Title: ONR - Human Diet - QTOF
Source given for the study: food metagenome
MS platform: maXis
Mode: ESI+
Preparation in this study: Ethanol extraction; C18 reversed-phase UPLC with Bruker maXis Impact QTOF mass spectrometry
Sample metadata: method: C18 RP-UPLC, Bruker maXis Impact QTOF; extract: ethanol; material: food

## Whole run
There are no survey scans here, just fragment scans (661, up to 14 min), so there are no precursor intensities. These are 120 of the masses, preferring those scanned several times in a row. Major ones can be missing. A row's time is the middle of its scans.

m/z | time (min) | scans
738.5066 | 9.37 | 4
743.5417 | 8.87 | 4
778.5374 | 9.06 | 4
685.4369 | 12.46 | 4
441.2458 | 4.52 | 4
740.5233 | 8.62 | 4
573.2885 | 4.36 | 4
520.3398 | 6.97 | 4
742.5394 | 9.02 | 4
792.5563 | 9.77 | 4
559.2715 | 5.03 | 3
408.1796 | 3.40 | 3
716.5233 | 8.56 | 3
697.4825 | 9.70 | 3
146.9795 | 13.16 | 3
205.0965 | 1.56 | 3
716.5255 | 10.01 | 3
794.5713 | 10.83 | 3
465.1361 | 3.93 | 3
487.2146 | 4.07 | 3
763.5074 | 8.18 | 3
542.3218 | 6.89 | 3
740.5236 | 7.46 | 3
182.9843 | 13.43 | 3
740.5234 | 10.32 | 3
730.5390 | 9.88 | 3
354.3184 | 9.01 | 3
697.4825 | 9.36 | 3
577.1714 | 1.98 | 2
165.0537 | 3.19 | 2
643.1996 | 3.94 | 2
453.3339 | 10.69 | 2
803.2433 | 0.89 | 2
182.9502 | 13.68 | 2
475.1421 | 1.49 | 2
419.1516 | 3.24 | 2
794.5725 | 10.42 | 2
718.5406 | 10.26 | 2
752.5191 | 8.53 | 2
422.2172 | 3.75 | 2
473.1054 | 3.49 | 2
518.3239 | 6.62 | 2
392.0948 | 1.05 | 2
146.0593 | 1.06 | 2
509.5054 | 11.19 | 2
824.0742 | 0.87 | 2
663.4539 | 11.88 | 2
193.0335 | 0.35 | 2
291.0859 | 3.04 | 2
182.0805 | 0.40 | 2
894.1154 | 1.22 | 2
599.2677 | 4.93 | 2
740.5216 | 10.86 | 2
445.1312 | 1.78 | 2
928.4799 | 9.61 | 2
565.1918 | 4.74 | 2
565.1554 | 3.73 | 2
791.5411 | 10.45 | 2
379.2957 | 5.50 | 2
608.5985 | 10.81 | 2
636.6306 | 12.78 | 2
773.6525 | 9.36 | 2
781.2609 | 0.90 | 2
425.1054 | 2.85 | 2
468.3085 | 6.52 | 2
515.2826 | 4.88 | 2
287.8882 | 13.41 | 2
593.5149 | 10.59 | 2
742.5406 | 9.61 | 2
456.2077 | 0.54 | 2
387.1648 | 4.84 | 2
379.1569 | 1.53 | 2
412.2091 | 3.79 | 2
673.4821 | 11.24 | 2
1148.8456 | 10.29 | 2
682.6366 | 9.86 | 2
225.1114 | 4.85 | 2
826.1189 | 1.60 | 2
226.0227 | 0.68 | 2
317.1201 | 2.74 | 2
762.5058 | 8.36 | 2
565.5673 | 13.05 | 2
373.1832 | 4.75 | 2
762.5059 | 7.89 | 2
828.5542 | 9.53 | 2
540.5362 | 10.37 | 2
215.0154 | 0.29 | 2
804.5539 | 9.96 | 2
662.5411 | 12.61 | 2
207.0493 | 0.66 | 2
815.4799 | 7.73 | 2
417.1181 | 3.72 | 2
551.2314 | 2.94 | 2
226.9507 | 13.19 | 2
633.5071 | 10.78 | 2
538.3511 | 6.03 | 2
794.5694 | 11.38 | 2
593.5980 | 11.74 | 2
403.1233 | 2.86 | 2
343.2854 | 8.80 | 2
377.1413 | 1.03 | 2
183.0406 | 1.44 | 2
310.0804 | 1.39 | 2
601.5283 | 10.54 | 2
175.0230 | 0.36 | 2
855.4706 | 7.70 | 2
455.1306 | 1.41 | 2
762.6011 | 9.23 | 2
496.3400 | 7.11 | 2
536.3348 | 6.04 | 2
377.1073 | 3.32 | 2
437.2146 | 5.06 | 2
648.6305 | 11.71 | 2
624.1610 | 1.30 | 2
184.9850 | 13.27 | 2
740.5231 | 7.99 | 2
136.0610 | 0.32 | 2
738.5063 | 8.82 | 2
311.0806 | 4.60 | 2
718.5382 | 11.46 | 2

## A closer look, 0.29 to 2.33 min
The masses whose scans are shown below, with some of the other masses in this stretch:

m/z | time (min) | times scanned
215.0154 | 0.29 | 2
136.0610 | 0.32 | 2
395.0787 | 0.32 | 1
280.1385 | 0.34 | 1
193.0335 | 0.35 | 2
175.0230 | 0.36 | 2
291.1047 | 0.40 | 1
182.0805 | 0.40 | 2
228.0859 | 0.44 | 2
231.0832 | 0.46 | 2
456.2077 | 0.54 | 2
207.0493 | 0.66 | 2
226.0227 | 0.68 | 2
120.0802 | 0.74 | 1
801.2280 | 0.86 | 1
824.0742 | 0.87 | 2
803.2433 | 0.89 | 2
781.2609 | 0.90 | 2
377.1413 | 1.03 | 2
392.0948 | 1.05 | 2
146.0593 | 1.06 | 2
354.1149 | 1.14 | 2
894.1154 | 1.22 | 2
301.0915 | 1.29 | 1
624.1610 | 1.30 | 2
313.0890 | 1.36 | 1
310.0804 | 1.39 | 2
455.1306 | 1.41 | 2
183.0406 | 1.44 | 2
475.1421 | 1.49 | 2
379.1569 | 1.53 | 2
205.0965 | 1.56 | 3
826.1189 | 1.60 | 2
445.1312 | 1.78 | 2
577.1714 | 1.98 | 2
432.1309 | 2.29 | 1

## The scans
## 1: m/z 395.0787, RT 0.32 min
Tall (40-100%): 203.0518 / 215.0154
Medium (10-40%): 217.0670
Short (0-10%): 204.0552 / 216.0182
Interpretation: Precursor loses C6H12O6 to 215.0154. Ranked ion formulas (unconfirmed): C18H19O8S+ 0.69. The first would be C18H18O8S as [M+H]+. Under C18H19O8S+: assigned product ions: 217.0670 C13H13OS+, 215.0154 C12H7O2S+, 203.0518 C12H11OS+. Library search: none.

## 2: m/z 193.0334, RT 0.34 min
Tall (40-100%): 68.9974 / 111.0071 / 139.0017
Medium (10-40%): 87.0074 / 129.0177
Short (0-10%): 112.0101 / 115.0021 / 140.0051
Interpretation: Citric acid, C6H8O7, [M+H]+, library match (level 2). SMILES O=C(O)CC(O)(CC(=O)O)C(=O)O. Class: Carboxylic acids and derivatives.
Peaks: 129.0177 C5H5O4+ loss of CH2O2 + H2O | 115.0021 C4H3O4+ loss of C2H6O3 | 111.0071 C5H3O3+ | 87.0074 C3H3O3+ loss of C3H6O4 | 68.9974 C3HO2+ loss of C3H8O5

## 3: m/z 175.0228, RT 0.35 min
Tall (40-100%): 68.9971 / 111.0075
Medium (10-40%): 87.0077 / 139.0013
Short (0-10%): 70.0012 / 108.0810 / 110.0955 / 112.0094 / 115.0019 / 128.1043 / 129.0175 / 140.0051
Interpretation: Appears at about the same time as scan 2, and together they fit one molecule, C6H8O7, as [M+H]+ there and [M+H-H2O]+ here. So this ion is probably C6H7O6+.
Peaks: 129.0175 C5H5O4+ loss of CH2O2 | 111.0075 C5H3O3+ loss of CH2O2 + H2O | 87.0077 C3H3O3+ loss of C3H4O3 | 68.9971 C3HO2+ loss of C3H6O4

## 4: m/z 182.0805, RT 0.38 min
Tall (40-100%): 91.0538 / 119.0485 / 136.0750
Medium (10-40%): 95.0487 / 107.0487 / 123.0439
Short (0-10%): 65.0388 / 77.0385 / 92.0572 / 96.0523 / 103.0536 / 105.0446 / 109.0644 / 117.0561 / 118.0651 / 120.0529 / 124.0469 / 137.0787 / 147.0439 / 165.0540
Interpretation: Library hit: Tyrosine; C9H11NO3; [M+H]+; NC(Cc1ccc(O)cc1)C(=O)O. Class: Organic acids and derivatives > Carboxylic acids and derivatives.
Peaks: 165.0540 C9H9O3+ loss of NH3 | 147.0439 C9H7O2+ loss of H2O + NH3 | 136.0750 C8H10NO+ tyrosine immonium | 123.0439 C7H7O2+ loss of C2H5NO | 119.0485 C8H7O+ loss of CH5NO2 | 118.0651 C8H8N+ loss of CH2O2 + H2O | 109.0644 C7H9O+ loss of C2H3NO2 | 107.0487 C7H7O+ hydroxybenzyl | 103.0536 C8H7+ loss of CH5NO3 | 95.0487 C6H7O+ loss of C3H5NO2 | 91.0538 C7H7+ benzyl/tropylium | 77.0385 C6H5+ phenyl | 65.0388 C5H5+ loss of C4H7NO3

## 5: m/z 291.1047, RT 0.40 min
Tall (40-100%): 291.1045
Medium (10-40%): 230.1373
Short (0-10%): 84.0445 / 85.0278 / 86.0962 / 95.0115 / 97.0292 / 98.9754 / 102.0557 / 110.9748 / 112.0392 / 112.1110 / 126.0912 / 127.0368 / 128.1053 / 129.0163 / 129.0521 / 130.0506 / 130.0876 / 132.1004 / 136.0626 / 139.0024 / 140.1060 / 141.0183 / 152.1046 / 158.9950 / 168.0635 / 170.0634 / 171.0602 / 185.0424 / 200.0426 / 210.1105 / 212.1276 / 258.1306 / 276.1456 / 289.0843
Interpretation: Precursor loses C3H9NO2 to 200.0426, C6H10O5 to 129.0521. Low-mass fragments fit 112.1110 C7H14N+, 112.0392 C5H6NO2+, 102.0557 C4H8NO2+, 97.0292 C5H5O2+, 86.0962 C5H12N+, 84.0445 C4H6NO+. No confident formula. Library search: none.

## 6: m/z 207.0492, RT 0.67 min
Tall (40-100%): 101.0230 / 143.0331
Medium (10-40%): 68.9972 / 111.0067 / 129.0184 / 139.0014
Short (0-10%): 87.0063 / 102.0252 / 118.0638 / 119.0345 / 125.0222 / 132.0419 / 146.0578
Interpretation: Tentatively 2-hydroxy-2-(2-methoxy-2-oxoethyl)butanedioic acid, COC(=O)CC(O)(CC(=O)O)C(=O)O (C7H10O7, [M+H]+). (p = 0.55). Likely class: Carboxylic acids and derivatives.
Peaks: 143.0331 C6H7O4+ loss of CH2O2 + H2O | 129.0184 C5H5O4+ loss of C2H6O3 | 125.0222 C6H5O3+ | 119.0345 C4H7O4+ loss of C3H4O3 | 111.0067 C5H3O3+ | 101.0230 C4H5O3+ loss of C3H6O4 | 87.0063 C3H3O3+ loss of C4H8O4 | 68.9972 C3HO2+ loss of C4H10O5
Chance of each structure for C7H10O7 [M+H]+: 0.55 2-hydroxy-2-(2-methoxy-2-oxoethyl)butanedioic acid, COC(=O)CC(O)(CC(=O)O)C(=O)O | 0.45 other

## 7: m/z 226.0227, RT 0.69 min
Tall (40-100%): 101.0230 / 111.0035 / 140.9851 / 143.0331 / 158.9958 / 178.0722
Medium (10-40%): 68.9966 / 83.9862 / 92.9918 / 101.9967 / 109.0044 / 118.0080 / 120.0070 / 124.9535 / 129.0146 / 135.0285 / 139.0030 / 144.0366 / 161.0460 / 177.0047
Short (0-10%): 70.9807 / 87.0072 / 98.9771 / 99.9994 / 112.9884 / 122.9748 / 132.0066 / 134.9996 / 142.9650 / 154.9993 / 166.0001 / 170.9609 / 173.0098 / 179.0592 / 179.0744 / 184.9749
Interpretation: Low-mass fragments fit 87.0072 C3H3O3+. No confident formula. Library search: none.

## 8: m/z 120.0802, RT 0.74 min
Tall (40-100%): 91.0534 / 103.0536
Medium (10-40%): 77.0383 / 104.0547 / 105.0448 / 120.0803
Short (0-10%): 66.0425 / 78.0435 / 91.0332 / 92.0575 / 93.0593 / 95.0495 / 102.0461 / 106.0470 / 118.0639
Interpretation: Ion formula C8H10N+; adduct and structure open. (p = 1.00).
Peaks: 120.0803 C8H10N+ precursor | 103.0536 C8H7+ loss of NH3 | 91.0534 C7H7+ loss of CH3N | 77.0383 C6H5+ loss of C2H5N

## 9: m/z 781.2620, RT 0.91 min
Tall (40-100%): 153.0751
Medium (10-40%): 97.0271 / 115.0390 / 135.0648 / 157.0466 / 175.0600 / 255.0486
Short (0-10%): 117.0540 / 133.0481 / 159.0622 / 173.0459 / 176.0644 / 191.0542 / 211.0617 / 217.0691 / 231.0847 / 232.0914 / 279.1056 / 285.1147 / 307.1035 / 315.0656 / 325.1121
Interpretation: Best ion formula, uncertain: C29H49O24+. (p = 0.55).
Peaks: 325.1121 C12H21O10+ | 307.1035 C12H19O9+ | 285.1147 C10H21O9+ | 255.0486 C11H11O7+ | 231.0847 C10H15O6+ | 175.0600 C7H11O5+ | 153.0751 C5H13O5+ | 135.0648 C5H11O4+ | 133.0481 C5H9O4+ | 117.0540 C5H9O3+ | 115.0390 C5H7O3+ | 97.0271 C5H5O2+

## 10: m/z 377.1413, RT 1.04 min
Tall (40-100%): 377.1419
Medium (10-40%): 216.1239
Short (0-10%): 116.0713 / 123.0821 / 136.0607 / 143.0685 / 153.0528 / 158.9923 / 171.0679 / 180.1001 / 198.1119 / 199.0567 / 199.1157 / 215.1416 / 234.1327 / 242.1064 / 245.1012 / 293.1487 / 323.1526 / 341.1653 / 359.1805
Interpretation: Precursor loses HCl to 341.1653. Low-mass fragments fit 116.0713 C5H10NO2+. No confident formula. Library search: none.

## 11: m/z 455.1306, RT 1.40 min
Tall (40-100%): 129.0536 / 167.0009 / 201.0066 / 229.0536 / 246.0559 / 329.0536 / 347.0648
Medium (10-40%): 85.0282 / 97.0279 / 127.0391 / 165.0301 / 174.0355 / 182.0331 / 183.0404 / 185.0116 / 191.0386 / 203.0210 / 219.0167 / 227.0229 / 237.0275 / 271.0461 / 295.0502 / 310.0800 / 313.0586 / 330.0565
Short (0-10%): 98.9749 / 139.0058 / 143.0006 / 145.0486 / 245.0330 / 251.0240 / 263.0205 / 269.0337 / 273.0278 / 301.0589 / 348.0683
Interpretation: Low-mass fragments fit 85.0282 C4H5O2+. Ranked ion formulas (unconfirmed): C16H27N2O11S+ 0.10. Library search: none.

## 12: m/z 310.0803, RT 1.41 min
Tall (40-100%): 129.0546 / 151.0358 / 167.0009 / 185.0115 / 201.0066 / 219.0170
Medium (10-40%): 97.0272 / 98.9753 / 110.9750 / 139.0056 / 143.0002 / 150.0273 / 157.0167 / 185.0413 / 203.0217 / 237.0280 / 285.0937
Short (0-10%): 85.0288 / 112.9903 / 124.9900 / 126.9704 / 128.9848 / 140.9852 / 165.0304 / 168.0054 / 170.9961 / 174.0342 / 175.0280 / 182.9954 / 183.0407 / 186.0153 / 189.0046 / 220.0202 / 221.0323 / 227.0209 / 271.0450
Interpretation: Precursor loses C3H9NO2 to 219.0170. Low-mass fragments fit 85.0288 C4H5O2+. No confident formula. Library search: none.

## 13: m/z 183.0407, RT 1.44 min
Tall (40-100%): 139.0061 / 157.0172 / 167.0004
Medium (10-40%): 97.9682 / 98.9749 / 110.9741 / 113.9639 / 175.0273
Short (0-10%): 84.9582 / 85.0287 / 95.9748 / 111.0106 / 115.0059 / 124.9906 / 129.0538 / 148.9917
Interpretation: Probably not a sample metabolite as such: calcium adduct ion, CaC4H12N2O2Na+. (p = 0.55)

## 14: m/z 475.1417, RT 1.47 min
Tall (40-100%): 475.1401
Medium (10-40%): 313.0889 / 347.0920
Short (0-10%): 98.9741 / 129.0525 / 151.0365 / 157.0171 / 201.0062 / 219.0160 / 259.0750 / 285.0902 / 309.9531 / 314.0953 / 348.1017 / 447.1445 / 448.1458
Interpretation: Likely formula C18H28O13 ([M+Na]+, ion C18H28NaO13+). (p = 0.81). Likely class: Organooxygen compounds.
Peaks: 475.1401 C18H28NaO13+ precursor | 447.1445 C17H28NaO12+ loss of CO | 347.0920 C12H20NaO10+ loss of C6H8O3 | 313.0889 C12H18NaO8+ loss of C6H10O5 | 259.0750 C18H11O2+ | 151.0365 C6H8NaO3+
Chance of each structure for C18H28O13 [M+Na]+: 0.17 CC1=C(OC2OC(CO)C(OC3OC(CO)C(O)C(O)C3O)C(O)C2O)C(=O)C(C)O1 | 0.83 other

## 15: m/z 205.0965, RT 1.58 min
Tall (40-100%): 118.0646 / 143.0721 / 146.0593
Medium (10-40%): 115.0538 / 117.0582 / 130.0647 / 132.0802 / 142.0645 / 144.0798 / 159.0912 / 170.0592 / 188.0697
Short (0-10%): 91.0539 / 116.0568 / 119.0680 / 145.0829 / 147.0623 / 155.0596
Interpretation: Tryptophan, C11H12N2O2, [M+H]+, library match (level 2). SMILES NC(Cc1c[nH]c2ccccc12)C(=O)O. Class: Organoheterocyclic compounds > Indoles and derivatives.
Peaks: 188.0697 C11H10NO2+ loss of NH3 | 170.0592 C11H8NO+ loss of H2O + NH3 | 159.0912 C10H11N2+ tryptophan immonium | 146.0593 C9H8NO+ loss of C2H5NO | 144.0798 C10H10N+ loss of CH3NO2 | 142.0645 C10H8N+ loss of CH5NO2 | 132.0802 C9H10N+ loss of C2H3NO2 | 130.0647 C9H8N+ indolylmethyl (quinolinium) | 118.0646 C8H8N+ loss of C3H5NO2 | 115.0538 C9H7+ loss of C2H6N2O2 | 91.0539 C7H7+ loss of C4H6N2O2

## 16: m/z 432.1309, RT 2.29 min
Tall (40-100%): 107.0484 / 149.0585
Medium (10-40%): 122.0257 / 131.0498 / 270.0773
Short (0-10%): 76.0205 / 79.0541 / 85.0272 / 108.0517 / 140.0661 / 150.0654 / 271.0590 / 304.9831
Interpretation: Precursor loses C6H10O5 to 270.0773. Ranked ion formulas (unconfirmed): C18H26NO9S+ 0.13. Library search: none.

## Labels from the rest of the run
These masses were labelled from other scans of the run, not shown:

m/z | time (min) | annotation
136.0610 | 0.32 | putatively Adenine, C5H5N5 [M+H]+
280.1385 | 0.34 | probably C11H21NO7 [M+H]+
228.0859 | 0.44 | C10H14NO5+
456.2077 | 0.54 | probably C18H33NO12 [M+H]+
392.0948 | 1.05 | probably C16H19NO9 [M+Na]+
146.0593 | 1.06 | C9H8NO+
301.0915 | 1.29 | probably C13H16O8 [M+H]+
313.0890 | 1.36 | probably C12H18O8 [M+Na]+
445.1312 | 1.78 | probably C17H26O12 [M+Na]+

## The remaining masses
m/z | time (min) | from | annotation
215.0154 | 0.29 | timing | probably [M+Na]+ of the molecule that gives 193.0335 (putatively Citric acid)
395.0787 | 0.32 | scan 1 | unknown
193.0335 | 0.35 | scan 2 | putatively Citric acid, C6H8O7 [M+H]+
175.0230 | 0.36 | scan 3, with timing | probably [M+H-H2O]+ of the molecule that gives 193.0335 (putatively Citric acid)
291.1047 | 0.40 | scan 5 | unknown
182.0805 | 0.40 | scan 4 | putatively Tyrosine, C9H11NO3 [M+H]+
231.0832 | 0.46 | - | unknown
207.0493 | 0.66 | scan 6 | tentatively 2-hydroxy-2-(2-methoxy-2-oxoethyl)butanedioic acid, C7H10O7 [M+H]+
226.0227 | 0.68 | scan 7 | unknown
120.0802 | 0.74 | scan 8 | C8H10N+
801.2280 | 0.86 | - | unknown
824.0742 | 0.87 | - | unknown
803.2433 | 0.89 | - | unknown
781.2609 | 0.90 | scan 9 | tentatively C29H49O24+
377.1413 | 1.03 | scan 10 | unknown
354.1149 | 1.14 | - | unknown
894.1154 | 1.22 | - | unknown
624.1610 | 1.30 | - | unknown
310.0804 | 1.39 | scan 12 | unknown
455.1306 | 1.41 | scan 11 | unknown
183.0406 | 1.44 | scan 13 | probably a calcium adduct ion
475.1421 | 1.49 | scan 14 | probably C18H28O13 [M+Na]+
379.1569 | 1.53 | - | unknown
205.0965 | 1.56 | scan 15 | putatively Tryptophan, C11H12N2O2 [M+H]+
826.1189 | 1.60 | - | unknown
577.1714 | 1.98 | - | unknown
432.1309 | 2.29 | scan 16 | unknown

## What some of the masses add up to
- At 0.35 min, 3 masses probably come from one molecule, putatively Citric acid (C6H8O7): 193.0335 [M+H]+, 215.0154 [M+Na]+ and 175.0230 [M+H-H2O]+.